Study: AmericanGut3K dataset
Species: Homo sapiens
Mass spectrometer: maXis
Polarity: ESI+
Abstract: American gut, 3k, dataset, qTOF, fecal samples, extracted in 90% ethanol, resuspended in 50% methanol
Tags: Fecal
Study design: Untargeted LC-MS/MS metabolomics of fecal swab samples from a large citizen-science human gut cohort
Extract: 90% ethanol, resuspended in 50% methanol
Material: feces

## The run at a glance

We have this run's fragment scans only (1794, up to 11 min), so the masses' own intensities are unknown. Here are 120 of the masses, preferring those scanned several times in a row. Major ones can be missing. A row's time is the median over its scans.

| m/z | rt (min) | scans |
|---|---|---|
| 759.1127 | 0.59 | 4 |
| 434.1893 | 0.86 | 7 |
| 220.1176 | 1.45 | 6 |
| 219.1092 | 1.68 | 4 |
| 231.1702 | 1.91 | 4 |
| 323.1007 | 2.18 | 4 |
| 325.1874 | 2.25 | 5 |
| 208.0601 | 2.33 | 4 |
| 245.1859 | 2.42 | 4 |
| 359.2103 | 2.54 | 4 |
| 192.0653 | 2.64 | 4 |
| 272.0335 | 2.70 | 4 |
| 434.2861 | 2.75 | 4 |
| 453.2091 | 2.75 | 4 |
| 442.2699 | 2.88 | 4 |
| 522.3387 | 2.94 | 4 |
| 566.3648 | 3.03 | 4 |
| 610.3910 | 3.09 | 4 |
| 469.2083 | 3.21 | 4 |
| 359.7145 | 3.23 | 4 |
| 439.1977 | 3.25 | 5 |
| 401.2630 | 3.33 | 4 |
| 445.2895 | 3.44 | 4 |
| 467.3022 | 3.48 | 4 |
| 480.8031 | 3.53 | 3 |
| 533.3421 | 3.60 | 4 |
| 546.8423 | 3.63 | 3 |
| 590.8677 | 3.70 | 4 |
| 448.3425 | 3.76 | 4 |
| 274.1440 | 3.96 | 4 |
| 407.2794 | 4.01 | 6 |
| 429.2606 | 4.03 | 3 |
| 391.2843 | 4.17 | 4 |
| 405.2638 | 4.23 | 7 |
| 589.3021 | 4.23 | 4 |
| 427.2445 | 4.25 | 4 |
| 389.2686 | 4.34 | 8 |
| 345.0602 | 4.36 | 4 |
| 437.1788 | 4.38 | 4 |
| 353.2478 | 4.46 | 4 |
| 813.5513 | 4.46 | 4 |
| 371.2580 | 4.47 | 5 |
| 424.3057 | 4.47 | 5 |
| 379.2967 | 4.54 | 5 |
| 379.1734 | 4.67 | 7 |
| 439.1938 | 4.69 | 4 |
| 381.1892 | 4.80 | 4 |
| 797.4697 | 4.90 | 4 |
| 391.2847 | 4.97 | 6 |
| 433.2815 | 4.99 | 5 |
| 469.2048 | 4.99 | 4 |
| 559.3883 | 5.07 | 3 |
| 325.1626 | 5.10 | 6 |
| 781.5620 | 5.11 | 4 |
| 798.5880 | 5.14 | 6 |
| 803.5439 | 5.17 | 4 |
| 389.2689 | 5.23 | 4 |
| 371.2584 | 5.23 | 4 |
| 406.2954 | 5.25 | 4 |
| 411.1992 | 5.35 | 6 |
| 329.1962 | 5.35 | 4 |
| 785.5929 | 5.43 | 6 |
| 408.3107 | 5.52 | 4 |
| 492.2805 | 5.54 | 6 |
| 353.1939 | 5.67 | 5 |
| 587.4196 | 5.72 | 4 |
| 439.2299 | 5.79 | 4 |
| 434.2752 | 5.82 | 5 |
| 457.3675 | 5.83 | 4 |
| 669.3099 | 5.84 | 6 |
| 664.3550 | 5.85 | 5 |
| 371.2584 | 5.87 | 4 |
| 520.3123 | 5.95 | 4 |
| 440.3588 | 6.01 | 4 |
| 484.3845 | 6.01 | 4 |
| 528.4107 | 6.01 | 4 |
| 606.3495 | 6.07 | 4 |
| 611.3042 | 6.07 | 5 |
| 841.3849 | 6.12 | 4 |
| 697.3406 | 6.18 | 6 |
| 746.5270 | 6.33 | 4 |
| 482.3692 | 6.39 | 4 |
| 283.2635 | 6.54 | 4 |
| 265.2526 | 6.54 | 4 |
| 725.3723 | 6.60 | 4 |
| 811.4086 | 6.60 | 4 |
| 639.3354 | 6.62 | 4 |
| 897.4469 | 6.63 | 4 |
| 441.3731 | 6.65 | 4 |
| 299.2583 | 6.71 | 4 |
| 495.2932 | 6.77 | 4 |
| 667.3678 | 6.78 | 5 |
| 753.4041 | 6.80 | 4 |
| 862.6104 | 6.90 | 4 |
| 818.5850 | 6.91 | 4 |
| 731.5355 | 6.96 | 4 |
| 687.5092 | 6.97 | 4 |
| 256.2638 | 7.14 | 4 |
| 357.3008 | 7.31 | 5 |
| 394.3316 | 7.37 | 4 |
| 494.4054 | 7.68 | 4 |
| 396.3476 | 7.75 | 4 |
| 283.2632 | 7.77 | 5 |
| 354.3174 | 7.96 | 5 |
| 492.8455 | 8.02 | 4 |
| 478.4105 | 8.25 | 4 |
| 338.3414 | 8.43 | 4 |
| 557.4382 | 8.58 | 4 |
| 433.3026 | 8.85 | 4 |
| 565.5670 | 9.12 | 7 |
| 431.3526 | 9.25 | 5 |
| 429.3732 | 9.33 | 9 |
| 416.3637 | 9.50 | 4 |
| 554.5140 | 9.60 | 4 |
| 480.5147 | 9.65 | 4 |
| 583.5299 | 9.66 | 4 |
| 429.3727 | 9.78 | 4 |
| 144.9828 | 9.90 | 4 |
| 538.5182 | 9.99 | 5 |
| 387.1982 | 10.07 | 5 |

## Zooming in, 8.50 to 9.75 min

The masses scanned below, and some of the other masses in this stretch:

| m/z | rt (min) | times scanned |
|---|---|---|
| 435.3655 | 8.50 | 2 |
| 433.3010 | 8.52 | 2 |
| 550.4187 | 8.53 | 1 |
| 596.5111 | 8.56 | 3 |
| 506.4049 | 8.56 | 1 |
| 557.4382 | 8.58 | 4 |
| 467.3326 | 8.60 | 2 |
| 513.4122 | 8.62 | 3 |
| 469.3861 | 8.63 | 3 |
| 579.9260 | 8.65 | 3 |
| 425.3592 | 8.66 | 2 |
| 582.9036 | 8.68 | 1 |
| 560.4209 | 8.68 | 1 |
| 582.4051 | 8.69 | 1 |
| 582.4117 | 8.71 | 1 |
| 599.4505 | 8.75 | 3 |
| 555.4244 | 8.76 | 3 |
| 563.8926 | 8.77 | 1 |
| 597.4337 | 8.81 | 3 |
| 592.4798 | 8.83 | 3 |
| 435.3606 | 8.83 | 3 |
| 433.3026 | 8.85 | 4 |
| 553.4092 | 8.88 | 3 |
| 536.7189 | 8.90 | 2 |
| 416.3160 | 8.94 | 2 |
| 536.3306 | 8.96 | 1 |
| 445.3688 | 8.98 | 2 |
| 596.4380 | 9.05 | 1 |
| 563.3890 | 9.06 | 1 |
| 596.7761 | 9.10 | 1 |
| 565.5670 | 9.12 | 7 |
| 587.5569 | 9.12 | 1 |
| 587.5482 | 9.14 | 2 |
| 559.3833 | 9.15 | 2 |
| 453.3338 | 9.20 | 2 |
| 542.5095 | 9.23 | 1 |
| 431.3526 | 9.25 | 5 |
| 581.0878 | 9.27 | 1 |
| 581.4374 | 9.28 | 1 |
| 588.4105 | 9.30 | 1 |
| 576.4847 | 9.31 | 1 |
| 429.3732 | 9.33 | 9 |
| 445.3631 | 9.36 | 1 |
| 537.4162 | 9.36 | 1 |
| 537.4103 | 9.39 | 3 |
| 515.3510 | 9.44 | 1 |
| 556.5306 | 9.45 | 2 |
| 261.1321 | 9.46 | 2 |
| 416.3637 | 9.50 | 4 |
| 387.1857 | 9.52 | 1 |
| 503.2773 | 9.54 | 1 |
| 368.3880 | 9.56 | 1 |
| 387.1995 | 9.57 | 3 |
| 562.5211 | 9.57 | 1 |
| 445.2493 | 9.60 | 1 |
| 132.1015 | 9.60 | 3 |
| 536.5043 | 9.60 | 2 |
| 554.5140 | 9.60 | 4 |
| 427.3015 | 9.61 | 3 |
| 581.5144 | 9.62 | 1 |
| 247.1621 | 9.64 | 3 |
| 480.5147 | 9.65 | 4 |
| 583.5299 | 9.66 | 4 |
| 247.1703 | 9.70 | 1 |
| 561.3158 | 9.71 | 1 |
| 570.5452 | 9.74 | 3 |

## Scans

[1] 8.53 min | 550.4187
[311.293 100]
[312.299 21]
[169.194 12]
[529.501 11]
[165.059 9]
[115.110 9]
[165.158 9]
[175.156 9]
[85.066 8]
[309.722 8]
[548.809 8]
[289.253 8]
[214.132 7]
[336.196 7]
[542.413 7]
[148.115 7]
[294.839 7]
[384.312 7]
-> By mass alone: 169.194 C12H25+. Formula: undetermined. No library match.

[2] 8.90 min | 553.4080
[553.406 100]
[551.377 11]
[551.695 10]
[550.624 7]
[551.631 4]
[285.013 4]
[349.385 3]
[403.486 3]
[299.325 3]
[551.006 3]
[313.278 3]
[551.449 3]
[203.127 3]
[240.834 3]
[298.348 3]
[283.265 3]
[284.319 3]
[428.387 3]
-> Ion formula probably C30H58NaO7+. This ion alone may not settle the call.

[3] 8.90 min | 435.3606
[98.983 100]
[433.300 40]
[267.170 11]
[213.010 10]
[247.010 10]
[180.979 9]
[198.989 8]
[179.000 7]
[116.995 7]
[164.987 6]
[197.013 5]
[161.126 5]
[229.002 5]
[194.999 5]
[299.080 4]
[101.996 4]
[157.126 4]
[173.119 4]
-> [M+H]+ of C24H51O4P; best candidate, uncertain: Tris(2-ethylhexyl)phosphate, CCCCC(CC)COP(=O)(OCC(CC)CCCC)OCC(CC)CCCC. Estimated probability 0.63. Likely class: Organic phosphoric acids and derivatives.
Peak assignments: 267.170 = C12H28O4P+ | 98.983 = H4O4P+
Structure candidates for C24H51O4P [M+H]+, most likely first: Tris(2-ethylhexyl)phosphate, CCCCC(CC)COP(=O)(OCC(CC)CCCC)OCC(CC)CCCC (0.63) | dodecyl dihexyl phosphate, CCCCCCCCCCCCOP(=O)(OCCCCCC)OCCCCCC (0.08) | trioctyl phosphate, CCCCCCCCOP(=O)(OCCCCCCCC)OCCCCCCCC (0.06) | didodecyl hydrogen phosphate, CCCCCCCCCCCCOP(=O)(O)OCCCCCCCCCCCC (0.03) | other (0.20)

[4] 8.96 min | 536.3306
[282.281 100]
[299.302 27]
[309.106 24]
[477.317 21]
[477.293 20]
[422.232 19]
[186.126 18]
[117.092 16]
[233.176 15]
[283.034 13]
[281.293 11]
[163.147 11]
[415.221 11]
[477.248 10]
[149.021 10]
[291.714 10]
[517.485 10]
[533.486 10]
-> By mass alone: 163.147 C12H19+. Formula: undetermined. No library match.

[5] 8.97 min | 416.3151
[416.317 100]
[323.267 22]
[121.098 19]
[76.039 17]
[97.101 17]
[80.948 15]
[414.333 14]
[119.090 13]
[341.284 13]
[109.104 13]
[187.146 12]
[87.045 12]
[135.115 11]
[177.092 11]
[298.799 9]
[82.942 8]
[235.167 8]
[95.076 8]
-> Ion formula probably C26H42NO3+. This scan alone may not settle the call.

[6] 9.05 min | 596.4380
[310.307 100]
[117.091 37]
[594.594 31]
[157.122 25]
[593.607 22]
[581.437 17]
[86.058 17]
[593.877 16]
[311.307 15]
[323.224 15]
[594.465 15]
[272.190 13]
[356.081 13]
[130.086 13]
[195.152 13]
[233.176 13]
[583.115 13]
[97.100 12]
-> By mass alone: 157.122 C9H17O2+, 130.086 C6H12NO2+, 117.091 C6H13O2+. Formula: undetermined. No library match.

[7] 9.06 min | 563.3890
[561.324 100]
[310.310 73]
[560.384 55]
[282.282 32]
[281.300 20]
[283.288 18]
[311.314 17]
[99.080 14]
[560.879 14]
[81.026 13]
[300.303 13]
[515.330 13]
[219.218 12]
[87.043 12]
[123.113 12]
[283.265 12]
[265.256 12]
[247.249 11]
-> By mass alone: 99.080 C6H11O+. Formula: undetermined. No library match.

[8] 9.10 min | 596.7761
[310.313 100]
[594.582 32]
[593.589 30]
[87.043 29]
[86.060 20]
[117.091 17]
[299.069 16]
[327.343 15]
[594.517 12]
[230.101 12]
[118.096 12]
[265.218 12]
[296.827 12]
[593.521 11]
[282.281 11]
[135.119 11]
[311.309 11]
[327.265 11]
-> By mass alone: 117.091 C6H13O2+, 86.060 C4H8NO+. Formula: undetermined. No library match.

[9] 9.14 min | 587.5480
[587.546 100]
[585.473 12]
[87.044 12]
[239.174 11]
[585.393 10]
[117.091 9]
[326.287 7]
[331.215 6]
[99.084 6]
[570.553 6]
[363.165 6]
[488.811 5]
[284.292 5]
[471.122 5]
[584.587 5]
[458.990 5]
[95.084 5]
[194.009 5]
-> Ion formula probably C36H72N2NaO2+. This ion alone may not settle the call.

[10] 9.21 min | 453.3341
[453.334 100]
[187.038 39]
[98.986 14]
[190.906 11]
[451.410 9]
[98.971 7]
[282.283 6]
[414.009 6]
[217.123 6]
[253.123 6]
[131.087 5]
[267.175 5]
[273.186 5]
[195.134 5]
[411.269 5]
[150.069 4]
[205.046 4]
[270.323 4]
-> Ion formula probably C23H50O6P+.

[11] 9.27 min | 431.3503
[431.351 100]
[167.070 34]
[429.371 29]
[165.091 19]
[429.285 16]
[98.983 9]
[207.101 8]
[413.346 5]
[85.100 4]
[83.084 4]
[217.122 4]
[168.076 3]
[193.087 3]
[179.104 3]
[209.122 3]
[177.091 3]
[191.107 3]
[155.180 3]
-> Ion formula probably C28H47O3+. This scan alone may not settle the call.

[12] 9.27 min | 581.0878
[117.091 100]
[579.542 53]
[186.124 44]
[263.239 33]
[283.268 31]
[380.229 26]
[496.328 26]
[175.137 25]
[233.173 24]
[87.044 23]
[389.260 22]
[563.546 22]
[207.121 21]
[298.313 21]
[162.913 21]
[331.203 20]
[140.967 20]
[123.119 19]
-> Ion formula probably C14H31O20P2+.

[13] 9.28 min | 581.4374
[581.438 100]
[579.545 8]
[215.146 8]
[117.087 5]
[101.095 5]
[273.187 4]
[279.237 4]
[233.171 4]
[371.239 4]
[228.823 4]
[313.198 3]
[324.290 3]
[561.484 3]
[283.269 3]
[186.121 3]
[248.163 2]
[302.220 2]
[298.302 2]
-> Ion formula probably C32H62NaO7+. This scan alone may not settle the call.

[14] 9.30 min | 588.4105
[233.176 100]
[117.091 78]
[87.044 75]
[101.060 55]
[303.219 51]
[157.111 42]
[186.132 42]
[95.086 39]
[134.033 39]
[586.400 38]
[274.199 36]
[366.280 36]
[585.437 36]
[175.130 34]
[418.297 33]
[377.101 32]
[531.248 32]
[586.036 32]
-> By mass alone: 117.091 C6H13O2+, 87.044 C4H7O2+. Formula: undetermined. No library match.

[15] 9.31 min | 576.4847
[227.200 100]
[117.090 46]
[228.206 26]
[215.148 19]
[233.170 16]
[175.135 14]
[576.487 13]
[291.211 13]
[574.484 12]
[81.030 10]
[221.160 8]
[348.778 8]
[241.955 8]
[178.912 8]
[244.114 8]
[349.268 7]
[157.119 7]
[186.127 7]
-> Ion formula probably C32H66NO7+. This scan alone may not settle the call. Estimated probability 0.75.
Peak assignments: 576.487 = precursor | 291.211 = C22H27+ | 227.200 = C14H27O2+ | 186.127 = C13H16N+ | 175.135 = C12H17N+• | 117.090 = C6H13O2+

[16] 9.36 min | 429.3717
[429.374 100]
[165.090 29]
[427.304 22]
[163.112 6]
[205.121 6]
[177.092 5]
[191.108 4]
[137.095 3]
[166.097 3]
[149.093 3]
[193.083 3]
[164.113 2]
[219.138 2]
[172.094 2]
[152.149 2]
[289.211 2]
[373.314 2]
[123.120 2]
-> By mass alone: 166.097 C8H12N3O+. Formula: undetermined. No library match.

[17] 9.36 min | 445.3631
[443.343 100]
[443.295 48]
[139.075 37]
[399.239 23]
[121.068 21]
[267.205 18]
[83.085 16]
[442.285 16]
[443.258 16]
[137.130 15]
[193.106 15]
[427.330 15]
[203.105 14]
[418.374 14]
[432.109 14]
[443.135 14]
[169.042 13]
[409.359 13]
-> By mass alone: 83.085 C6H11+. Formula: undetermined. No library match.

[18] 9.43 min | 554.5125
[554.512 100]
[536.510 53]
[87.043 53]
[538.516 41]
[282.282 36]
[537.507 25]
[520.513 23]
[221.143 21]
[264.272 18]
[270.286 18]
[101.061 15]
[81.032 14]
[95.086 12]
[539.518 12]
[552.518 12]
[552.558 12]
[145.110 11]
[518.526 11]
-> Composition C34H68NO4+; not identified further. This scan alone may not settle the call.

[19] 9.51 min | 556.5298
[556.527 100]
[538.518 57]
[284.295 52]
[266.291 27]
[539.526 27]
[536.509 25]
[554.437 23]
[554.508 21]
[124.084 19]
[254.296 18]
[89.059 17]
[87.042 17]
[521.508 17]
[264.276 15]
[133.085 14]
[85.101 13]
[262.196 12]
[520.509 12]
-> C34H70NO4+; most likely C34H69NO4 as [M+H]+. No structure assigned.

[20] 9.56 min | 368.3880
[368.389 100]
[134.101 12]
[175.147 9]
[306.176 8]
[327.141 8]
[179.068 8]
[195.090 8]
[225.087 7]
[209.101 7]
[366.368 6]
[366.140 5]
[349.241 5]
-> Ion formula probably C24H50NO+. This scan alone may not settle the call.

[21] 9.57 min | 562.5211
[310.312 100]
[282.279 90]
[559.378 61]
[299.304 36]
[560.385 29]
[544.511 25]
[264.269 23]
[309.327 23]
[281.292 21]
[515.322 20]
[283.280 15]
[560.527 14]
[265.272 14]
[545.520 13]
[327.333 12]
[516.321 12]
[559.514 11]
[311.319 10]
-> Composition C36H68NO3+; not identified further. This scan alone may not settle the call.

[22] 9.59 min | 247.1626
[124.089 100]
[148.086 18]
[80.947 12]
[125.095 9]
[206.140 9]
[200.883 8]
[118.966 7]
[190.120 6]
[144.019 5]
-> By mass alone: 125.095 C8H13O+. Formula: undetermined. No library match.

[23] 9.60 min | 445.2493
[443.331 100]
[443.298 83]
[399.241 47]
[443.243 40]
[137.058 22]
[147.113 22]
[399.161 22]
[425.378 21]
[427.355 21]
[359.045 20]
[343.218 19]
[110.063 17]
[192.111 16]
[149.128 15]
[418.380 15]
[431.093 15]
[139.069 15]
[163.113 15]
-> By mass alone: 149.128 C6H17N2O2+, 147.113 C6H15N2O2+. Formula: undetermined. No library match.

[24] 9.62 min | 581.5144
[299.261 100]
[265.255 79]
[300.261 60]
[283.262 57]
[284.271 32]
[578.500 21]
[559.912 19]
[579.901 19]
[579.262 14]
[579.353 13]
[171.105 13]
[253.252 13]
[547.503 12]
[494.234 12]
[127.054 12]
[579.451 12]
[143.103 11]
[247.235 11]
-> Ion formula probably C36H69O5+. Much of the strong signal is not assigned to this ion.

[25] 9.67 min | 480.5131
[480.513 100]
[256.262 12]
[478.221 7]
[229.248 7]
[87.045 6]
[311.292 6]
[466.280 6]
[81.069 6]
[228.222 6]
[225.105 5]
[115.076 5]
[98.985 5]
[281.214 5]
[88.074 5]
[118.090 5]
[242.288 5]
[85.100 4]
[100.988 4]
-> Ion formula probably C32H66NO+. This scan alone may not settle the call.

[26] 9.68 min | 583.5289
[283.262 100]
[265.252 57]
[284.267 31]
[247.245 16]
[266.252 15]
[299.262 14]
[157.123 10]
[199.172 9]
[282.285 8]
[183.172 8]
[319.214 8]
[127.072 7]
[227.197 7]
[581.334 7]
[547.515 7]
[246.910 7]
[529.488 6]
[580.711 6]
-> C36H71O5+; most likely C36H70O5 as [M+H]+. No structure assigned. Estimated probability 0.70.
Peak assignments: 283.262 = C18H35O2+ | 265.252 = C18H33O+ | 157.123 = C9H17O2+
Structure candidates for C36H70O5 [M+H]+, most likely first: 12-(12-hydroxyoctadecanoyloxy)octadecanoic acid, CCCCCCC(O)CCCCCCCCCCC(=O)OC(CCCCCC)CCCCCCCCCCC(=O)O (0.11) | 12-(7-hydroxyoctadecanoyloxy)octadecanoic acid, CCCCCCCCCCCC(O)CCCCCC(=O)OC(CCCCCC)CCCCCCCCCCC(=O)O (0.10) | other (0.79)

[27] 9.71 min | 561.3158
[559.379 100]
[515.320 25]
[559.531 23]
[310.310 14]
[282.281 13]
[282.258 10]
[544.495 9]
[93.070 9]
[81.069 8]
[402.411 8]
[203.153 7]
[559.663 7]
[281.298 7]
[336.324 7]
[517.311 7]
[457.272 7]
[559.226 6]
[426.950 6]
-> By mass alone: 93.070 C7H9+. Formula: undetermined. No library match.

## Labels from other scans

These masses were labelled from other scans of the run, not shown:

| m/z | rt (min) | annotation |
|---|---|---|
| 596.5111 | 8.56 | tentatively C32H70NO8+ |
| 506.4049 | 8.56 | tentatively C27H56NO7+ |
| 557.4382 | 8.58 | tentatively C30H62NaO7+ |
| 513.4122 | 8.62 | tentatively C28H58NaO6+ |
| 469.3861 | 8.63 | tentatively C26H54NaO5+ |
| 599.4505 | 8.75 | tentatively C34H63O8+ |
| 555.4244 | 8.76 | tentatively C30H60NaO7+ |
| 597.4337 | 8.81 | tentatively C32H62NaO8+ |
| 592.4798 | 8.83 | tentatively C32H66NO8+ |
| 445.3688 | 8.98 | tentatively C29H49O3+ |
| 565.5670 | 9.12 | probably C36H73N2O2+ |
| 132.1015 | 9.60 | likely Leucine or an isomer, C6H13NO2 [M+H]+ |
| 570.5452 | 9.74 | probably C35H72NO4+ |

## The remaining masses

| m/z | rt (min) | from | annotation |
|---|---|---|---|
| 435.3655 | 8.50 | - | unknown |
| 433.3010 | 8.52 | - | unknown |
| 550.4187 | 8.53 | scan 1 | unknown |
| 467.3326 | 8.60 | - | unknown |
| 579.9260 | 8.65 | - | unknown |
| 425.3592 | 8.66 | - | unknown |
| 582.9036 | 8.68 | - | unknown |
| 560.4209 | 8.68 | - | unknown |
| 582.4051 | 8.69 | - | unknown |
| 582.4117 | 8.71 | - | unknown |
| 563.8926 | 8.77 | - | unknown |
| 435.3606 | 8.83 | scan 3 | tentatively Tris(2-ethylhexyl)phosphate, C24H51O4P [M+H]+, usually a lab contaminant |
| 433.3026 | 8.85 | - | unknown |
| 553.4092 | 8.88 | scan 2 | tentatively C30H58NaO7+ |
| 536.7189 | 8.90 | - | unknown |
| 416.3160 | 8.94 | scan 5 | tentatively C26H42NO3+ |
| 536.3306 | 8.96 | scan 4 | unknown |
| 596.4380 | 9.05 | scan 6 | unknown |
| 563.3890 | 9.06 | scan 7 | unknown |
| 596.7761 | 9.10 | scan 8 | unknown |
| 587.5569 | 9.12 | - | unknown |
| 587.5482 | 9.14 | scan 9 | tentatively C36H72N2NaO2+ |
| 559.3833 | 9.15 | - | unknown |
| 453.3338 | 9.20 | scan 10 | tentatively C23H50O6P+ |
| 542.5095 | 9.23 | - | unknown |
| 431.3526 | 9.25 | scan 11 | tentatively C28H47O3+ |
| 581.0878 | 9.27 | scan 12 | tentatively C14H31O20P2+ |
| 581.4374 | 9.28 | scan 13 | tentatively C32H62NaO7+ |
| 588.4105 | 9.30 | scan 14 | unknown |
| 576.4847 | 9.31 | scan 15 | tentatively C32H66NO7+ |
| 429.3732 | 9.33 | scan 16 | unknown |
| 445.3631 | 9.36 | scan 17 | unknown |
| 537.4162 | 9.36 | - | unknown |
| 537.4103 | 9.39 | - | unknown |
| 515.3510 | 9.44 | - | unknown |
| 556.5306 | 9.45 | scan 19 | probably C34H69NO4 [M+H]+ |
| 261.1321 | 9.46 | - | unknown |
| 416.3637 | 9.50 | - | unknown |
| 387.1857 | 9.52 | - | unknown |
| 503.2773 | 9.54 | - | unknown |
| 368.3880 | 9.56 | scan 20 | tentatively C24H50NO+ |
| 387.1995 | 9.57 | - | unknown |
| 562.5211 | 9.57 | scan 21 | probably C36H68NO3+ |
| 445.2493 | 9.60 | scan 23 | unknown |
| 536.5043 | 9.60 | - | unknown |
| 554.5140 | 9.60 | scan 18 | probably C34H68NO4+ |
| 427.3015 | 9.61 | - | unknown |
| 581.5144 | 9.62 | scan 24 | tentatively C36H69O5+ (the spectrum may be mixed) |
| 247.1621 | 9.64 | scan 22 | unknown |
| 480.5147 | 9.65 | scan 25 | tentatively C32H66NO+ |
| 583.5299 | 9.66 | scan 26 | probably C36H70O5 [M+H]+ |
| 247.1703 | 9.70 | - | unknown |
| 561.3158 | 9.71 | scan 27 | unknown |